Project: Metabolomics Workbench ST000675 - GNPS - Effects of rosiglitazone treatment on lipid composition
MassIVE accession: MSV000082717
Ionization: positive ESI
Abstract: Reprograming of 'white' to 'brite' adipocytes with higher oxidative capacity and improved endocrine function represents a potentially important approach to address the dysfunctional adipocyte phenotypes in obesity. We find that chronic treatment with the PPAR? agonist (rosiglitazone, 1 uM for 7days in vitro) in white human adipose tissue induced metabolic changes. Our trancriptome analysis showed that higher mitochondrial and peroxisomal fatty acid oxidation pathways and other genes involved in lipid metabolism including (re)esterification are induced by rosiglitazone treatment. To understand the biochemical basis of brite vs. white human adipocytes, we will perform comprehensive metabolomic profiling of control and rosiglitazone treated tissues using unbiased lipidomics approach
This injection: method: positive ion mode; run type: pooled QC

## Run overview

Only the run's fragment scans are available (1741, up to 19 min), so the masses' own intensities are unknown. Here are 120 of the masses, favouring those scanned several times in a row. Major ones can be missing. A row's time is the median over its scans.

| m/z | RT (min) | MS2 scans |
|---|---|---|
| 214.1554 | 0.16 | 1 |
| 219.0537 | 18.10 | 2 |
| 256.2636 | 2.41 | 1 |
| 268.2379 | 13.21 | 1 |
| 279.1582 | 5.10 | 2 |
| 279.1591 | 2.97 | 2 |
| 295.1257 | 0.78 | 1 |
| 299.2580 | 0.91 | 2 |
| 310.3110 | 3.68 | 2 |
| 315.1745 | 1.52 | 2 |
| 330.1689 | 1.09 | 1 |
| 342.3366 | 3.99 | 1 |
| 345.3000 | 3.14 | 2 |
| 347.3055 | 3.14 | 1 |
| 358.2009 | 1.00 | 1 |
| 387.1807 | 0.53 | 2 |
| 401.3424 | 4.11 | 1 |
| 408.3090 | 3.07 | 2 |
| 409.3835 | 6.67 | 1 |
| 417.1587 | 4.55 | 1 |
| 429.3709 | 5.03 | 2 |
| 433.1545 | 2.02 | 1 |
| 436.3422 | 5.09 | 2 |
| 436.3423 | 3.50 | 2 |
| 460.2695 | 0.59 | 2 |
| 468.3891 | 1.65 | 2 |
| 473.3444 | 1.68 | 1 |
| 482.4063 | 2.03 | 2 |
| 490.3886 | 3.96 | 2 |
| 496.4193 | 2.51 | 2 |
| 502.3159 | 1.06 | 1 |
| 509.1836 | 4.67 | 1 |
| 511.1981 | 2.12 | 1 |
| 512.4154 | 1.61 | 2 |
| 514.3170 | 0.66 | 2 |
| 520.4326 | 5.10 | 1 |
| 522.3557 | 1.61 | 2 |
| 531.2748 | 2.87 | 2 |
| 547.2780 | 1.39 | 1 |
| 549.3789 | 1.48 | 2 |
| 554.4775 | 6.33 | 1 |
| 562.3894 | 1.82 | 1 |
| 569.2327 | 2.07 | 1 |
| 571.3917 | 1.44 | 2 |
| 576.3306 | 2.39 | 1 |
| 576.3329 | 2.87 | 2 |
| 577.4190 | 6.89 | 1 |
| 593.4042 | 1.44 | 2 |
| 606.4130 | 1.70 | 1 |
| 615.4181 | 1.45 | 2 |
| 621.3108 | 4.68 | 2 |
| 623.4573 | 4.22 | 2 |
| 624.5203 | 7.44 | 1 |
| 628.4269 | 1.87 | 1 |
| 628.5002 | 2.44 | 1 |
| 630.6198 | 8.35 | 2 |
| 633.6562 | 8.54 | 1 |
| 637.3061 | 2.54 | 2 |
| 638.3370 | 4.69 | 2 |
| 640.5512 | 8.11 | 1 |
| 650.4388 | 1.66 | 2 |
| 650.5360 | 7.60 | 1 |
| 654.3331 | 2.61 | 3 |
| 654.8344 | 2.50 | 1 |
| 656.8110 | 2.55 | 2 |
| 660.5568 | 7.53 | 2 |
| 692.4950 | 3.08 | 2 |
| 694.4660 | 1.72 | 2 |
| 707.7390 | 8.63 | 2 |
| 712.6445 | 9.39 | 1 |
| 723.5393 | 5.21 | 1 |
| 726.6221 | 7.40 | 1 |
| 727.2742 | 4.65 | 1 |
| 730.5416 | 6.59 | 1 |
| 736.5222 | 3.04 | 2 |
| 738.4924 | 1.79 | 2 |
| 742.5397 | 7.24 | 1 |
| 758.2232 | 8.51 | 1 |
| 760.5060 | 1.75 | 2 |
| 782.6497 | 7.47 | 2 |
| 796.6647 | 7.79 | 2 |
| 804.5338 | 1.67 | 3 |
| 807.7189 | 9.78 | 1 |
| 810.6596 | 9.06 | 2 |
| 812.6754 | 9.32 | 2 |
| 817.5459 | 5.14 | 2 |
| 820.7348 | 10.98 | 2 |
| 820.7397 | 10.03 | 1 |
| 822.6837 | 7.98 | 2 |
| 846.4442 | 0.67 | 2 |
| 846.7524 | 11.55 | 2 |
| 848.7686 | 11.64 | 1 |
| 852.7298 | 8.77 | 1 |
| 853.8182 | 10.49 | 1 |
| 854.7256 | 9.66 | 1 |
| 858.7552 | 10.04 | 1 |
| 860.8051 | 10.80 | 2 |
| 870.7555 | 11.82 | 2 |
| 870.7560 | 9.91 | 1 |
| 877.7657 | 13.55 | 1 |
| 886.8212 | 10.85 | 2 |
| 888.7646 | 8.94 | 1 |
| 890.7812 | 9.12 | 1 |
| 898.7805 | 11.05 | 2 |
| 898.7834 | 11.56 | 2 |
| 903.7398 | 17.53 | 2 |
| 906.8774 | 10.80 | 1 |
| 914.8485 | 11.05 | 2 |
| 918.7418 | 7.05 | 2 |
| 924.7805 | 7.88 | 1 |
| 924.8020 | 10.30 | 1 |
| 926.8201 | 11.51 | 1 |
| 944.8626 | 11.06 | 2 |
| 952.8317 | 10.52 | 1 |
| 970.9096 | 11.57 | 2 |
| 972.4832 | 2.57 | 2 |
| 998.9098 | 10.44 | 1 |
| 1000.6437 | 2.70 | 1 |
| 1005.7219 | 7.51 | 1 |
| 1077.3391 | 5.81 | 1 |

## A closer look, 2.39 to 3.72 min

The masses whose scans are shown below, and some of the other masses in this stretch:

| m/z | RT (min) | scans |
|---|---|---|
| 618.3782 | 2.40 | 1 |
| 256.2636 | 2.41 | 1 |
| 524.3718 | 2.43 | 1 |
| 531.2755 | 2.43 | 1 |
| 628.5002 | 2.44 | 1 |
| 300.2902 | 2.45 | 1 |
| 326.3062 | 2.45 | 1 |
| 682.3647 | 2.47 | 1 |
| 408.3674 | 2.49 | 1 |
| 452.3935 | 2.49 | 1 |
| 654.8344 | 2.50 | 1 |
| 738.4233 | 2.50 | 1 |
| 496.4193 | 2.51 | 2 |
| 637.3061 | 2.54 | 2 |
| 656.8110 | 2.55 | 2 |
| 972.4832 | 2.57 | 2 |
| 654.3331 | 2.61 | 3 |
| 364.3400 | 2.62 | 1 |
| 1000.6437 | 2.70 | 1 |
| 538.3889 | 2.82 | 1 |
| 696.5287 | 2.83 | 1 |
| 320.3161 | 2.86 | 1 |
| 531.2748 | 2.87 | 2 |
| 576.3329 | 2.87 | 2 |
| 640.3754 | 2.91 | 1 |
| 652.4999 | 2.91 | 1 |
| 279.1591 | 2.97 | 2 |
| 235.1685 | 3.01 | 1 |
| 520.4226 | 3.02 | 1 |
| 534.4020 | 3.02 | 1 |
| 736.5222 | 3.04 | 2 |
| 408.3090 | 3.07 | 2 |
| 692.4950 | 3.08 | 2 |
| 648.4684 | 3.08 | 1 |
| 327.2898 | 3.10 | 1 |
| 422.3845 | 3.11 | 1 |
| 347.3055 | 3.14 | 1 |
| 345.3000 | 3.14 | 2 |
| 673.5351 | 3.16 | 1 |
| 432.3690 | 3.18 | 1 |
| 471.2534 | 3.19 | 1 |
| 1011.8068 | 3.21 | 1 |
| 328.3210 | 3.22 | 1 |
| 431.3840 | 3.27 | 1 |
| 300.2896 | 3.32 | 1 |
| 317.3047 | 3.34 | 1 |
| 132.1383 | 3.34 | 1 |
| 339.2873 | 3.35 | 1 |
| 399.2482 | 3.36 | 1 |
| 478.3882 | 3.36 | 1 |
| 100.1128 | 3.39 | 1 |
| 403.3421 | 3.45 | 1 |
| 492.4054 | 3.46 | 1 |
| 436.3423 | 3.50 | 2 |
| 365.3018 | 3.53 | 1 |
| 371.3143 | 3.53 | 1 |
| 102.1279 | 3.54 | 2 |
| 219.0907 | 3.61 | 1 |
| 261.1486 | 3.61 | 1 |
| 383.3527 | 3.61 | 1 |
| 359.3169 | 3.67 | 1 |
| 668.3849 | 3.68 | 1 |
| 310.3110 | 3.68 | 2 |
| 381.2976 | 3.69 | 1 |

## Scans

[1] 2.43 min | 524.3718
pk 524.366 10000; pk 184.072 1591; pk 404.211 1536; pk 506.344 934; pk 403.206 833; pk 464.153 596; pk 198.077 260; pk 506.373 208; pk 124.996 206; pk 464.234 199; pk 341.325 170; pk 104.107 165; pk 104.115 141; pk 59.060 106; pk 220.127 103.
LPC 18:0, C26H54NO7P, [M+H]+; lysophosphatidylcholine by its class-specific fragments.
Peak assignments:
  104.107: C5H14NO+
  184.072: C5H15NO4P+
  198.077: C9H12NO4+

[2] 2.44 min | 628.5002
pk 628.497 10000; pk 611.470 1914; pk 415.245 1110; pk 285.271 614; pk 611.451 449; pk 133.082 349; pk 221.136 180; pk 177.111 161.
[M+NH4]+ of C32H66O10; a weak lead is CCCCCCCCCCCCCCOCCOCCOCCOCCOCCOCCOCCOCCOCCO or something close to it.

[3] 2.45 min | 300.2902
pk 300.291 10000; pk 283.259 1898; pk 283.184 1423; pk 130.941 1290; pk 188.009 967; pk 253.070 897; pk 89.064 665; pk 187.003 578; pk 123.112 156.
Tentative composition C18H38NO2+.

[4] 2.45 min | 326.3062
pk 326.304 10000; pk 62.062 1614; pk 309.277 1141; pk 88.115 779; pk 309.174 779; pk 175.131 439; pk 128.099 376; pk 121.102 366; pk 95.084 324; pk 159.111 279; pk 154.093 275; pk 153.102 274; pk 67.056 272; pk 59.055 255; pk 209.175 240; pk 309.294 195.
Composition C20H40NO2+; not identified further.

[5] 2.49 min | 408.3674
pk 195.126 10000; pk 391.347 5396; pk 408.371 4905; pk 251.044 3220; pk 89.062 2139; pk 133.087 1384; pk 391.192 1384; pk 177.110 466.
Composition C22H50NO5+; not identified further. This scan alone may not settle the call.

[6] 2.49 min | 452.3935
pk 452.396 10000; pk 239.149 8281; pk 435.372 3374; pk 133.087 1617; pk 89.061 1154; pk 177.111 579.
C24H54NO6+; most likely C24H50O6 as [M+NH4]+. No structure assigned. (p = 0.98).
Possible structures for C24H50O6 [M+NH4]+ (probability):
  CCCCCCCCCCCCCCOCCOCCOCCOCCOCCO (0.43)
  CCCCCCCCCCCCC(C)OCCOCCOCCOCCOCCO (in silico) (0.05)
  not listed (0.52)
Peak assignments:
  239.149: C10H23O6+
  435.372: C24H51O6+ (loss of NH3)
  452.396: precursor

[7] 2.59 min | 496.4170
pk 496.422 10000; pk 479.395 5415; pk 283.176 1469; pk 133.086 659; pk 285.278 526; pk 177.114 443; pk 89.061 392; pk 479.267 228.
[M+NH4]+ of C26H54O7; a weak lead is 3,6,9,12,15,18-Hexaoxadotriacontan-1-ol, CCCCCCCCCCCCCCOCCOCCOCCOCCOCCOCCO or something close to it. (p = 0.67).
Peak assignments:
  283.176: C12H27O7+
  479.395: C26H55O7+ (loss of NH3)
  496.422: precursor

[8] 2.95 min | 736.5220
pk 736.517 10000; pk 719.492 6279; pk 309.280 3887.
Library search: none. Candidate ion formulas, none certain: C40H76NNaO7P+ 0.11.

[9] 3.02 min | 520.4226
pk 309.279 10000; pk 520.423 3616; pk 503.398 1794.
Composition C28H58NO7+; not identified further. This scan alone may not settle the call. Some main peaks are unassigned, so the spectrum may be mixed.

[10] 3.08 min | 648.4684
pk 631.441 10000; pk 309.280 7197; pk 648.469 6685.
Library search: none. No formula scored well. Losses from the precursor: NH3 to 631.441.

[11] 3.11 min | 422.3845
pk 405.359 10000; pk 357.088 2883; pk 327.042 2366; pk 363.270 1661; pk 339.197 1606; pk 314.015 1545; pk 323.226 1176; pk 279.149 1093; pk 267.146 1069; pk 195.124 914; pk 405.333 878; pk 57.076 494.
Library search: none. No formula scored well. Losses from the precursor: NH3 to 405.359.

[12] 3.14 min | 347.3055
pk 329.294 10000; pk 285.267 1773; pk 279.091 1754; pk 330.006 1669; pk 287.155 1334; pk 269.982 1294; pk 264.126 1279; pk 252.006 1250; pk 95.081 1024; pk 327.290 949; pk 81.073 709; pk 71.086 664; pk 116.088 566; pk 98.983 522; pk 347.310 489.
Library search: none. Candidate ion formulas, none certain: C22H39N2O+ 0.89. The first would be C22H38N2O as [M+H]+. Under C22H39N2O+: fragments: 329.294 C22H37N2+, 71.086 C5H11+.

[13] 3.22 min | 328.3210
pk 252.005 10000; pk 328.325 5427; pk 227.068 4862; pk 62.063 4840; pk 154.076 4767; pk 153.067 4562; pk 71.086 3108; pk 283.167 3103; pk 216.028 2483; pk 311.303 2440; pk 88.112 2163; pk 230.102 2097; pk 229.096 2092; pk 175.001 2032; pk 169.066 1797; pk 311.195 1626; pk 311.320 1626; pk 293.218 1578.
Tentative composition C20H42NO2+.

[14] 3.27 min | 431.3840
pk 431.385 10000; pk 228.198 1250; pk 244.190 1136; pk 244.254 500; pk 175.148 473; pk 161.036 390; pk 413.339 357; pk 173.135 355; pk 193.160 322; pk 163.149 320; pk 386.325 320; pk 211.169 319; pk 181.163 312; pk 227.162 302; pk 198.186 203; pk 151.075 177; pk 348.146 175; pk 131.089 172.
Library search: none. No formula scored well. Losses from the precursor: C2H7N to 386.325. Fragments with one fitting formula: 163.149 C12H19+.

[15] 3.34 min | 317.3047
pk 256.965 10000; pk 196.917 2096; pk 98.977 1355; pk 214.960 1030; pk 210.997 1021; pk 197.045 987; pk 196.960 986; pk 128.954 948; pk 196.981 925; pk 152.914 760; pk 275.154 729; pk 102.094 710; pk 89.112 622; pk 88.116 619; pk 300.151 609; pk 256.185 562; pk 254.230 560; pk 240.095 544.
Tentative composition C19H41O3+.

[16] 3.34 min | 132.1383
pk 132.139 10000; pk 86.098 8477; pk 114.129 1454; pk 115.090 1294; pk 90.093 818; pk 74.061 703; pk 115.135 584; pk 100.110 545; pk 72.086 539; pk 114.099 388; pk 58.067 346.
Composition C7H18NO+; not identified further. This scan alone may not settle the call.

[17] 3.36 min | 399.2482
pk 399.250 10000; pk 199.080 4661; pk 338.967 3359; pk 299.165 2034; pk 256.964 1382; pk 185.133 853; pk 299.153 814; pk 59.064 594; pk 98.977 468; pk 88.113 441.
Composition C18H40O7P+; not identified further. This scan alone may not settle the call.

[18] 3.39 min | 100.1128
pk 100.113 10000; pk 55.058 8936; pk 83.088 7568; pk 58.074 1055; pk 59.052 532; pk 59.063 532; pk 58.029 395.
Composition C6H14N+; not identified further.

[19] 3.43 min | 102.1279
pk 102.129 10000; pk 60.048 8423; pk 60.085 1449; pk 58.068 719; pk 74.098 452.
Tentative composition C6H16N+.

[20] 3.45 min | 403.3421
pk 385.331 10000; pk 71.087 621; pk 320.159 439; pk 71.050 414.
[M+H]+ of C23H46O5; a weak lead is [3-hydroxy-2,2-bis(hydroxymethyl)propyl] octadecanoate, CCCCCCCCCCCCCCCCCC(=O)OCC(CO)(CO)CO or something close to it. (p = 0.51).
Possible structures for C23H46O5 [M+H]+ (probability):
  [3-hydroxy-2,2-bis(hydroxymethyl)propyl] octadecanoate, CCCCCCCCCCCCCCCCCC(=O)OCC(CO)(CO)CO (0.22)
  CC(CCC(C(=O)OCC(CO)(CO)CO)C(C)CC(C)(C)C)CC(C)(C)C (0.06)
  not listed (0.72)
Peak assignments:
  71.050: C4H7O+
  385.331: C23H45O4+ (loss of H2O)

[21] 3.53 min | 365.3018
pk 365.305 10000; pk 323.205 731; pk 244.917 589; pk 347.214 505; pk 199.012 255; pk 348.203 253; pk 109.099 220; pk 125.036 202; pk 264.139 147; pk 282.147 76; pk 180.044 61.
Tentative composition C21H42NaO3+. Another ion of the same compound would help confirm this.

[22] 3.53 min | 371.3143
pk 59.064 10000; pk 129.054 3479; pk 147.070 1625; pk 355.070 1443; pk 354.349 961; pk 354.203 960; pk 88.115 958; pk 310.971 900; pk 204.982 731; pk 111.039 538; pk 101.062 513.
Tentative composition C22H43O4+. The call may need more than this one scan.

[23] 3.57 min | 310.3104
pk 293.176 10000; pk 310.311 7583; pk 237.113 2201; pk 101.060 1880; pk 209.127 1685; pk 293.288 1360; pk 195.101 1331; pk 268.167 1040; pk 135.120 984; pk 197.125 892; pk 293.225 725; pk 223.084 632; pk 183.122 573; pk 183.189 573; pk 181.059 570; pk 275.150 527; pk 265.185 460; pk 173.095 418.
Tentative composition C20H40NO+.

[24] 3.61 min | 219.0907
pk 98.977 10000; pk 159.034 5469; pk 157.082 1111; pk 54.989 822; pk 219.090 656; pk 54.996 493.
Likely metal adduct ion. (p = 0.71)

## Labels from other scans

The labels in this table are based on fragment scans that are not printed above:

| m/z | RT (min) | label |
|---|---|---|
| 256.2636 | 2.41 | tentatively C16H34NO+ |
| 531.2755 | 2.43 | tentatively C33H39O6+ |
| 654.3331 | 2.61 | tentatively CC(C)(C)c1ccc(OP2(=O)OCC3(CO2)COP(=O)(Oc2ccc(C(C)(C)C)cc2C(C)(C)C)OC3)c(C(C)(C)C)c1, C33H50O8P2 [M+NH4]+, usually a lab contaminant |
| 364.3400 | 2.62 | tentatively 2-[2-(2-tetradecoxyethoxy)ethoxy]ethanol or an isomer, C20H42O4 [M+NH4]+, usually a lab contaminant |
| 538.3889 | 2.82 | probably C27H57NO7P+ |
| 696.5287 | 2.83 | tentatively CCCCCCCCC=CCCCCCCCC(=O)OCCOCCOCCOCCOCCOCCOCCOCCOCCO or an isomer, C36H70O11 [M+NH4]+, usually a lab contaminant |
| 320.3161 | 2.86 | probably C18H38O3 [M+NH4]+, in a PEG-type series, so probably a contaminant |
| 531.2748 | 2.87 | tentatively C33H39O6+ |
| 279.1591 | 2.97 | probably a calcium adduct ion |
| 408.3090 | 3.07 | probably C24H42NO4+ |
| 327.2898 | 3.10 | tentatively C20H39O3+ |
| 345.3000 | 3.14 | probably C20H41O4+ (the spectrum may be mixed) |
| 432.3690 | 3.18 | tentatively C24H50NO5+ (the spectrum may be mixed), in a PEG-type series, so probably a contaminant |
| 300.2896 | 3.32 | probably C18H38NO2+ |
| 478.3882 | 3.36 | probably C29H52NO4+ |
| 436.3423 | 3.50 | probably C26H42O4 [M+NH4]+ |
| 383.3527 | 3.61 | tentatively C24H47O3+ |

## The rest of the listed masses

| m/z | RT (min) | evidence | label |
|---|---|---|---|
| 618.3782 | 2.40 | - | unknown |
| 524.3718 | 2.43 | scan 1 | LPC 18:0, C26H54NO7P [M+H]+ |
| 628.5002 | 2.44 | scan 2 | tentatively CCCCCCCCCCCCCCOCCOCCOCCOCCOCCOCCOCCOCCOCCO or an isomer, C32H66O10 [M+NH4]+, usually a lab contaminant |
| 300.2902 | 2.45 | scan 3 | tentatively C18H38NO2+ |
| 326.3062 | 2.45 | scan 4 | probably C20H40NO2+ |
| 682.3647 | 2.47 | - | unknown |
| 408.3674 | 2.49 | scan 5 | probably C22H50NO5+, in a PEG-type series, so probably a contaminant |
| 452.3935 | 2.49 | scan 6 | probably C24H50O6 [M+NH4]+, in a PEG-type series, so probably a contaminant |
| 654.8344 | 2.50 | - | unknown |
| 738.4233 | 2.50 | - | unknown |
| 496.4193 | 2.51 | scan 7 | tentatively 3,6,9,12,15,18-Hexaoxadotriacontan-1-ol or an isomer, C26H54O7 [M+NH4]+, usually a lab contaminant |
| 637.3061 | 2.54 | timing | probably [M+H]+ of the molecule that gives 654.3331 (C33H50O8P2), usually a lab contaminant |
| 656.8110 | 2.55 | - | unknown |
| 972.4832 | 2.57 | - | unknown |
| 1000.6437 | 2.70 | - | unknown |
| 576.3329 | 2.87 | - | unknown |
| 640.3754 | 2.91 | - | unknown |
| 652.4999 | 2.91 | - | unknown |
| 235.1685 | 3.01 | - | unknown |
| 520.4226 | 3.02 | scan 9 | probably C28H58NO7+ (the spectrum may be mixed), in a PEG-type series, so probably a contaminant |
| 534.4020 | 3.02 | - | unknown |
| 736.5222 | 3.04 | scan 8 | unknown |
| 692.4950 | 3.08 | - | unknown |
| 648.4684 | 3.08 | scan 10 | unknown |
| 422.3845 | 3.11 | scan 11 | unknown |
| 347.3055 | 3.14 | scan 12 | unknown |
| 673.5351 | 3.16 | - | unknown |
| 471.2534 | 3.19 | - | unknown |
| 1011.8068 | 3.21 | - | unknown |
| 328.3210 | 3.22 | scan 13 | tentatively C20H42NO2+ |
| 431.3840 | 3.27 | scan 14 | unknown |
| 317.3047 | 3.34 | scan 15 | tentatively C19H41O3+ |
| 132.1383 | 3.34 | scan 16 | probably C7H18NO+ |
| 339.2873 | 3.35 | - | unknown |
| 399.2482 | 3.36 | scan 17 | probably C18H40O7P+ |
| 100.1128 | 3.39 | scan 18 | probably C6H14N+ |
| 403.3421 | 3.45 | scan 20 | tentatively [3-hydroxy-2,2-bis(hydroxymethyl)propyl] octadecanoate or an isomer, C23H46O5 [M+H]+, usually a lab contaminant |
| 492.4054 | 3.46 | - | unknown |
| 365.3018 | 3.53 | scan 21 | tentatively C21H42NaO3+ |
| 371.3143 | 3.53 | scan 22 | tentatively C22H43O4+ |
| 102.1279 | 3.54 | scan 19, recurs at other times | tentatively C6H16N+ (perhaps background, or a peak's tail) |
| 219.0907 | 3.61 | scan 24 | probably a metal adduct ion |
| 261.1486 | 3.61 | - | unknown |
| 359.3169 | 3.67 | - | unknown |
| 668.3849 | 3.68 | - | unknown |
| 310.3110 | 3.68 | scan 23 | tentatively C20H40NO+ |
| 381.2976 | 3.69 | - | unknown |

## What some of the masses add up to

- At 2.61 min, 2 masses probably come from one molecule, tentatively CC(C)(C)c1ccc(OP2(=O)OCC3(CO2)COP(=O)(Oc2ccc(C(C)(C)C)cc2C(C)(C)C)OC3)c(C(C)(C)C)c1 (C33H50O8P2), usually a lab contaminant: 654.3331 [M+NH4]+ and 637.3061 [M+H]+.